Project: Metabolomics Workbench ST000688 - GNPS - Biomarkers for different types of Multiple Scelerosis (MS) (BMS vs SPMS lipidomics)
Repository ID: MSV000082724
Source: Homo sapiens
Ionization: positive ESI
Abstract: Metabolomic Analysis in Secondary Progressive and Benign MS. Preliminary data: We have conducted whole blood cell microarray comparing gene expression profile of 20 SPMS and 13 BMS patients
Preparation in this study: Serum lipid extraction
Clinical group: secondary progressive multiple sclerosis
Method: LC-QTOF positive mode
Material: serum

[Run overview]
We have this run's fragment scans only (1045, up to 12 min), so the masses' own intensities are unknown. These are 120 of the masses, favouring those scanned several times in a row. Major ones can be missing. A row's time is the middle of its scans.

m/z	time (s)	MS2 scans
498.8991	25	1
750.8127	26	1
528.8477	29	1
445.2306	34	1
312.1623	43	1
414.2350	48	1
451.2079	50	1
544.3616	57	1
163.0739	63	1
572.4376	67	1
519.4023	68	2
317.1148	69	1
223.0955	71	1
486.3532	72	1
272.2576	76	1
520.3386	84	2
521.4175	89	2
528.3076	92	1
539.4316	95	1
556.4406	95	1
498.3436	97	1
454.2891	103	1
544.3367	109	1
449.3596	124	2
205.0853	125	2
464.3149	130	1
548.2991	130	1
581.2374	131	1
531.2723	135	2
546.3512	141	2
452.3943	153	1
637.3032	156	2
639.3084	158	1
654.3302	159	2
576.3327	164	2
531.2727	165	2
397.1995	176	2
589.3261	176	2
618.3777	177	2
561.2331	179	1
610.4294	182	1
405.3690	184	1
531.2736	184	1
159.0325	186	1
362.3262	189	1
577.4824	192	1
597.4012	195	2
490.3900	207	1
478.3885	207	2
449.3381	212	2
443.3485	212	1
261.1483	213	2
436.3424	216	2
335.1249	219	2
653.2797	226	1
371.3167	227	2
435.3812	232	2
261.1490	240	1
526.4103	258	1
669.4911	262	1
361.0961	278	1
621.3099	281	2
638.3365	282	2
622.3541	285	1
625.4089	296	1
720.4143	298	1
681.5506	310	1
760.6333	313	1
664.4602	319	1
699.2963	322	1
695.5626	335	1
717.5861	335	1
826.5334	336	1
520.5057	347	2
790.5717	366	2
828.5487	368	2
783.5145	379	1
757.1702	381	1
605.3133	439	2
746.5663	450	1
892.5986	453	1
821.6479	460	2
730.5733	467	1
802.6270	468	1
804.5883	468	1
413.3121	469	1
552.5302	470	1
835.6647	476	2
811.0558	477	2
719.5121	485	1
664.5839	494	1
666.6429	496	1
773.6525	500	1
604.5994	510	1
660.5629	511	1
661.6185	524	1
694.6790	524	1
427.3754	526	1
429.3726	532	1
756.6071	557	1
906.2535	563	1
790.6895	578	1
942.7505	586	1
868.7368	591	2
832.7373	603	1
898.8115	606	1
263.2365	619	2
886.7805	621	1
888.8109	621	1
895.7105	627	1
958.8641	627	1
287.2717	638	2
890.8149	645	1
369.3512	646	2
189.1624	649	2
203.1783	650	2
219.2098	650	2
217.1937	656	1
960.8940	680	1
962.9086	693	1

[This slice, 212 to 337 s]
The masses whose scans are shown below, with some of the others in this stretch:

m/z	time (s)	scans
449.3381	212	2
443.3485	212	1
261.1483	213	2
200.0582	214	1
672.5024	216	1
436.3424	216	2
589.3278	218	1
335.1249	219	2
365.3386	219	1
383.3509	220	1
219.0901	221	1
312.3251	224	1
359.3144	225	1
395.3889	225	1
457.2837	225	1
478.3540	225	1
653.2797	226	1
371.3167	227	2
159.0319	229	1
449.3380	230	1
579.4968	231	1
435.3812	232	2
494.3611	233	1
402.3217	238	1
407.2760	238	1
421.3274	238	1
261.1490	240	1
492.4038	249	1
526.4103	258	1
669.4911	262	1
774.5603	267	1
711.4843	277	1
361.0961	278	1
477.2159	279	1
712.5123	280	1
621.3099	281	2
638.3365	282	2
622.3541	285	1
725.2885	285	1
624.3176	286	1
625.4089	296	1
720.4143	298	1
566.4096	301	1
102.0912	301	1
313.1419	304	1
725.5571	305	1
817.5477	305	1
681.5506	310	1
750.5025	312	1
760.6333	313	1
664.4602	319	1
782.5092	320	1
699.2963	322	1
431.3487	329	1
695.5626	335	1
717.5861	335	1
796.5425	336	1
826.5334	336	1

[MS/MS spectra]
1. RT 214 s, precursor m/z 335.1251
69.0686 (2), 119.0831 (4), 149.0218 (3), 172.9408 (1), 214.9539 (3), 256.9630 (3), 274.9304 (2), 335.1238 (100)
Ion formula probably C19H20NaO4+.

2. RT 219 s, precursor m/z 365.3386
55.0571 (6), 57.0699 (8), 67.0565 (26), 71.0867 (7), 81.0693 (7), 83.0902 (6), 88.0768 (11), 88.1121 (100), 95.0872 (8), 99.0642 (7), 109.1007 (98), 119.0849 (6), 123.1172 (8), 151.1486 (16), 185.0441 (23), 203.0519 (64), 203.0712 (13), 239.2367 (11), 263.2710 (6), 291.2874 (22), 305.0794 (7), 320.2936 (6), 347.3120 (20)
Ion formula probably C24H45O2+. Another ion of the same compound would help confirm this.

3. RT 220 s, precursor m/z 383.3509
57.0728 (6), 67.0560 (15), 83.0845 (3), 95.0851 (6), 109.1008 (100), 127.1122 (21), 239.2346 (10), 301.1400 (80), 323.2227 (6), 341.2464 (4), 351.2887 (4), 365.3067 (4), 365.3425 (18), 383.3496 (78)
Ion formula probably C24H47O3+. Confidence 0.81.
Ranked candidates for C24H46O3 [M+H]+:
- CCC=CCC(O)CCOC(=O)CCCCCCCCCCCCCCC (in silico) (4%)
- 4-(oxolan-2-yl)butan-2-yl hexadecanoate, CCCCCCCCCCCCCCCC(=O)OC(C)CCC1CCCO1 (4%)
- CCCCCCCCCCCCCCCC(=O)OC1CCC(C)OC1(C)C (in silico) (3%)
- other (89%)
Peaks:
- 383.3496 = C24H47O3+ precursor
- 365.3425 = C24H45O2+ (H2O lost)
- 127.1122 = C8H15O+
- 109.1008 = C8H13+
- 95.0851 = C7H11+

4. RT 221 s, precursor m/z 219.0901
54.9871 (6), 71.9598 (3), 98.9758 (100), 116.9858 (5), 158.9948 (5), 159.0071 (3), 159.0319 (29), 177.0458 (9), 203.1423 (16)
Likely metal adduct ion. Confidence 0.71.

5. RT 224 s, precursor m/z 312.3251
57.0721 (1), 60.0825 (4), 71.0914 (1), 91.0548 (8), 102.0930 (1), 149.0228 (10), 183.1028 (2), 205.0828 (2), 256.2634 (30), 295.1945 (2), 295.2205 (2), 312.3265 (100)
Ion formula probably C20H42NO+. Confidence 0.79.
Peaks:
- 312.3265 = C20H42NO+ precursor
- 256.2634 = C16H34NO+ (C4H8 lost)

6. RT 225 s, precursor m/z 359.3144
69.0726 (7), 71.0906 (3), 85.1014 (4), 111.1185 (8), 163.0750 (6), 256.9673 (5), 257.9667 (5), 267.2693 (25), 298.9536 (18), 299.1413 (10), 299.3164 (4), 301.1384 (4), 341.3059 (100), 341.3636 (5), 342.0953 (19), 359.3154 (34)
Likely the lipid MG 18:0 (C21H42O4, [M+H]+). Confidence 0.71.
Peaks:
- 359.3154 = C21H43O4+ precursor
- 341.3059 = C21H41O3+ (H2O lost)
- 267.2693 = C18H35O+ (C3H8O3 lost)

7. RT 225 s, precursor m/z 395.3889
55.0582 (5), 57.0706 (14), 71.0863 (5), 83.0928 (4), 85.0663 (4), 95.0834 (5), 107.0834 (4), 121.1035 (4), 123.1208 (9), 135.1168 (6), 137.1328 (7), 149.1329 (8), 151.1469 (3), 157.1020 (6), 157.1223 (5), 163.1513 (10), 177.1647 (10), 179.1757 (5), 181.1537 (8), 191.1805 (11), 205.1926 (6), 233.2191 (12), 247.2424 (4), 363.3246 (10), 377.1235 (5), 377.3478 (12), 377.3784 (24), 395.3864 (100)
Ion formula probably C26H51O2+. This scan alone may not settle the call.

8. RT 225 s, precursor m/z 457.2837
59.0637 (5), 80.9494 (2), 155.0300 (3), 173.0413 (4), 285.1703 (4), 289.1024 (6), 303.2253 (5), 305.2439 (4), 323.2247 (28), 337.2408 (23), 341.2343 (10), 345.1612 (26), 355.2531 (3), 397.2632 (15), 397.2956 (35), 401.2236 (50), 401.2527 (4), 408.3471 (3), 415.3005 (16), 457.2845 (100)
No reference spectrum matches. No formula scored well. Losses from the precursor: C4H8 to 401.2236, C2H4O2 to 397.2632.

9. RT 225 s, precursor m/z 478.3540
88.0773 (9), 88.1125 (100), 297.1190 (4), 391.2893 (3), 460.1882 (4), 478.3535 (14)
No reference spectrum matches. Candidate ion formulas, none certain: C25H52NO5S+, score 0.12. Fragments with one fitting formula: 88.1125 C5H14N+.

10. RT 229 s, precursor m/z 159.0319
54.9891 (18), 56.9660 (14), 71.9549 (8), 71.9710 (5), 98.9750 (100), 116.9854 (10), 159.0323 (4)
Likely inorganic or metal-containing ion. Confidence 0.80.

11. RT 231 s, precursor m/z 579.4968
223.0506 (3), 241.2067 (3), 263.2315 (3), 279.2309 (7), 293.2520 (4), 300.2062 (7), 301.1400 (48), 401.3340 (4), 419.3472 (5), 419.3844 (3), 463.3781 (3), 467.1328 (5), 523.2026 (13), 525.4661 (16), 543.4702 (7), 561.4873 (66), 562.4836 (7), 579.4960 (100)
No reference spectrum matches. No formula scored well. Losses from the precursor: H2O to 561.4873, 3 H2O to 525.4661.

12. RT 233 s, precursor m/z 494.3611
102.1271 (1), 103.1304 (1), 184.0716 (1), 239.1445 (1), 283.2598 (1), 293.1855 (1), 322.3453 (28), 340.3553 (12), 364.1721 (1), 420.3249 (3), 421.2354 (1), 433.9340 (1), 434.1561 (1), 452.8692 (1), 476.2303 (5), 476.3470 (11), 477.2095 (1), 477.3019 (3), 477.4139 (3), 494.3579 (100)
Likely the lipid LPE O-20:1 (C25H52NO6P, [M+H]+). Confidence 0.86.
Peaks:
- 494.3579 = C25H53NO6P+ precursor
- 476.3470 = C25H51NO5P+ (H2O lost)
- 420.3249 = C22H47NO4P+ (C3H6O2 lost)
- 340.3553 = C22H46NO+
- 322.3453 = C22H44N+
- 293.1855 = C14H30O4P+
- 102.1271 = C6H16N+

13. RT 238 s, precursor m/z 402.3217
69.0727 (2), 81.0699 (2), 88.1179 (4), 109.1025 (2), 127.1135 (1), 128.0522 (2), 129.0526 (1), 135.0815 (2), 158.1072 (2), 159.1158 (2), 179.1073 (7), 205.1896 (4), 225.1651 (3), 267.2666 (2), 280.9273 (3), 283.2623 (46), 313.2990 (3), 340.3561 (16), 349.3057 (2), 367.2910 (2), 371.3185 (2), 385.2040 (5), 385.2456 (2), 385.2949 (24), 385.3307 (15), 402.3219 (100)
Ion formula probably C22H44NO5+. Confidence 0.69.
Peaks:
- 402.3219 = C22H44NO5+ precursor
- 385.2949 = C22H41O5+ (NH3 lost)
- 283.2623 = C18H35O2+
- 267.2666 = C18H35O+
- 179.1073 = C11H15O2+
- 159.1158 = C12H15+
- 81.0699 = C6H9+

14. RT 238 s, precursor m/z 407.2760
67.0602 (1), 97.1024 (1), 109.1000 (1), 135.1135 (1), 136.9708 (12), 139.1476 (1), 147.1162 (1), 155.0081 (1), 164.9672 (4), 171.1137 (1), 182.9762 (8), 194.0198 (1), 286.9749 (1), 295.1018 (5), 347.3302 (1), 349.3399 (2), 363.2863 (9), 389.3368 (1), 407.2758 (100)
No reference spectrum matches. No formula scored well. Losses from the precursor: CO2 to 363.2863. Fragments with one fitting formula: 147.1162 C11H15+, 139.1476 C10H19+.

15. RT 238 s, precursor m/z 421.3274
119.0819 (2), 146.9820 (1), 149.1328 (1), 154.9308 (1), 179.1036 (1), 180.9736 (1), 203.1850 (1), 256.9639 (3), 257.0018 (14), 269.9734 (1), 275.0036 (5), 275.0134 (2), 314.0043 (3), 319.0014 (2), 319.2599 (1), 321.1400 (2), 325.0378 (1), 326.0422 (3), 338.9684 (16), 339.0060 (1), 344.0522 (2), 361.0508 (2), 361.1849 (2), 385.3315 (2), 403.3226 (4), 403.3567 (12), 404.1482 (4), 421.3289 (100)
Ion formula probably C24H46NaO4+. Another ion of the same compound would help confirm this.

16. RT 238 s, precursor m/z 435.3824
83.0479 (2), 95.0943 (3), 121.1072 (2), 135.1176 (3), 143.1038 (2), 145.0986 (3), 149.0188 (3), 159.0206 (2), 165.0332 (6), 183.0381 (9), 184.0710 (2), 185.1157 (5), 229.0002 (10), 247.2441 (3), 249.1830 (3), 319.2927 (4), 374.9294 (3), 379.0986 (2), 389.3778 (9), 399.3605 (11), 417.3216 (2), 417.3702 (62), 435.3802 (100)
Ion formula probably C28H51O3+. Confidence 0.89.
Ranked candidates for C28H50O3 [M+H]+:
- CC(=CCCC(C)CCCC(C)CCC1=CCC(C)C(C)C1O)CCCC(C)C(=O)O (10%)
- CCCCCC=CCC=CCCCCCCCC(O)CC1OC(=O)C1CCCCCC (4%)
- CC(C)CCCC(C)C1CCC2(C)C3CCC4(O)OC(C)(O)CCC4(C)C3CCC12C (4%)
- other (82%)
Peaks:
- 435.3802 = C28H51O3+ precursor
- 417.3702 = C28H49O2+ (H2O lost)
- 399.3605 = C28H47O+ (2 H2O lost)
- 389.3778 = C27H49O+ (CH2O2 lost)
- 249.1830 = C16H25O2+
- 135.1176 = C10H15+

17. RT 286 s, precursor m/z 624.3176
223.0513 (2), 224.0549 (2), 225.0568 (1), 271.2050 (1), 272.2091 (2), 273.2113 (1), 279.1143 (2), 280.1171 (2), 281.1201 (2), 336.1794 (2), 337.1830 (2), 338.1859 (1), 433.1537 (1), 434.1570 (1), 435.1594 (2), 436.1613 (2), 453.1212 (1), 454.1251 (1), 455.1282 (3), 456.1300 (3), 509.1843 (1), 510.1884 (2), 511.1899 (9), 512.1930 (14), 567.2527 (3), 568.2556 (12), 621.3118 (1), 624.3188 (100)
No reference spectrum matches. No formula scored well. Losses from the precursor: C4H8 to 568.2556.

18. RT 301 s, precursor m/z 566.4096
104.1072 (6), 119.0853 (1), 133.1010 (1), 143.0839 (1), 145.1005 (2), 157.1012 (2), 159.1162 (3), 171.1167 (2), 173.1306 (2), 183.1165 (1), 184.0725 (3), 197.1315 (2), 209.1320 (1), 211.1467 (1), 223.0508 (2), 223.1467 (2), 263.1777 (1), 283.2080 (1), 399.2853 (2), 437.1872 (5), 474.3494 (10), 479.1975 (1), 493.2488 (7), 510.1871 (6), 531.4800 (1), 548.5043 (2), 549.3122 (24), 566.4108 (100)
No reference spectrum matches. No formula scored well. Fragments with one fitting formula: 171.1167 C13H15+, 159.1162 C12H15+, 157.1012 C12H13+, 145.1005 C11H13+, 133.1010 C10H13+, 119.0853 C9H11+, 104.1072 C5H14NO+.

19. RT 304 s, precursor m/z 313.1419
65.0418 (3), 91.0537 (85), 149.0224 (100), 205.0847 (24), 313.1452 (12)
Benzyl butyl phthalate, CCCCOC(=O)c1ccccc1C(=O)OCc1ccccc1 or a close isomer (C19H20O4, [M+H]+). Confidence 0.96.
Ranked candidates for C19H20O4 [M+H]+:
- Benzyl butyl phthalate, CCCCOC(=O)c1ccccc1C(=O)OCc1ccccc1 (42%)
- other (58%)
Peaks:
- 313.1452 = C19H21O4+ precursor
- 205.0847 = C12H13O3+
- 149.0224 = C8H5O3+
- 91.0537 = C7H7+

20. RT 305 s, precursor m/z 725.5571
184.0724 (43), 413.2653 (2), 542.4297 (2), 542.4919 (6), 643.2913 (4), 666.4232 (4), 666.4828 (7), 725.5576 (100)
Lipid SM 36:4;O2 (C41H77N2O6P, [M+H]+); chains and positions are not fixed. Confidence 0.94.
Peaks:
- 725.5576 = C41H78N2O6P+ precursor
- 666.4828 = C38H69NO6P+ (C3H9N lost)
- 542.4919 = C36H64NO2+
- 542.4297 = C31H61NO4P+
- 184.0724 = C5H15NO4P+

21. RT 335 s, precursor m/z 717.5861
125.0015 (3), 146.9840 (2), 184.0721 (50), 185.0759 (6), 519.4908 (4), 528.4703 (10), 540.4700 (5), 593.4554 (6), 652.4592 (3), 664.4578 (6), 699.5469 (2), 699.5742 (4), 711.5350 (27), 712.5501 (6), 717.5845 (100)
Likely formula C40H81N2O6P ([M+H]+, ion C40H82N2O6P+).

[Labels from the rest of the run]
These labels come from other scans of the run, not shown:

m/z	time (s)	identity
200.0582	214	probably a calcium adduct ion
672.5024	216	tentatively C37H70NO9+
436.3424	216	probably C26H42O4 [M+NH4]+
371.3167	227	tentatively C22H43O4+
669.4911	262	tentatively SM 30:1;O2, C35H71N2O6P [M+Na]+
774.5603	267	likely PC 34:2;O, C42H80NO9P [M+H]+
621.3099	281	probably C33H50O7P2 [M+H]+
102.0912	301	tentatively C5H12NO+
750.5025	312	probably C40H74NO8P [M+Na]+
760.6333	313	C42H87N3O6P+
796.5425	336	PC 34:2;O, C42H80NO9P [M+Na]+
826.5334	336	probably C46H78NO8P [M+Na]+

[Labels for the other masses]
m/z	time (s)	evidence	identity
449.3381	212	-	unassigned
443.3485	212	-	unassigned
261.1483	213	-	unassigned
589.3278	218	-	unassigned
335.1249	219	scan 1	tentatively C19H20NaO4+
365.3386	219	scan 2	tentatively C24H45O2+
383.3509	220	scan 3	tentatively C24H47O3+
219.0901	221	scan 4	probably a metal adduct ion
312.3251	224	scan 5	tentatively C20H42NO+
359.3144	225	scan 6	likely MG 18:0, C21H42O4 [M+H]+
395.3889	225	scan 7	tentatively C26H51O2+
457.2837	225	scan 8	unassigned
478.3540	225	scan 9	unassigned
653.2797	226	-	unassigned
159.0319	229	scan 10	probably an inorganic or metal-containing ion
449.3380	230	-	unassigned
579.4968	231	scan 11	unassigned
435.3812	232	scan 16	tentatively C28H51O3+
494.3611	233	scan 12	likely LPE O-20:1, C25H52NO6P [M+H]+
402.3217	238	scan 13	tentatively C22H44NO5+
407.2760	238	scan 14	unassigned
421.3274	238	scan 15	tentatively C24H46NaO4+
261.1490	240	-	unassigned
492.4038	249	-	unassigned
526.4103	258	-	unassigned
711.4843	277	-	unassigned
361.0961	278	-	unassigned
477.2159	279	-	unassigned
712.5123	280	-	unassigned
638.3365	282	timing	probably [M+NH4]+ of the molecule that gives 621.3099 (C33H50O7P2)
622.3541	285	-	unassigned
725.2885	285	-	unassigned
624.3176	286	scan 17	unassigned
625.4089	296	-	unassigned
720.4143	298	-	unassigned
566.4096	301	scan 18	unassigned
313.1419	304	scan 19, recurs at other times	Benzyl butyl phthalate or an isomer, C19H20O4 [M+H]+, usually a lab contaminant (perhaps background, or a peak's tail)
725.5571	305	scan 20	SM 36:4;O2, C41H77N2O6P [M+H]+
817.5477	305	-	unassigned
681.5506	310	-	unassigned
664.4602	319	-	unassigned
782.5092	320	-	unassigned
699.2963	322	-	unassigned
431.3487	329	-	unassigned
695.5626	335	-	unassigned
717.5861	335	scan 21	probably C40H81N2O6P [M+H]+

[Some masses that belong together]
- At 281 s, 2 masses probably come from one molecule, C33H50O7P2: 621.3099 [M+H]+ and 638.3365 [M+NH4]+.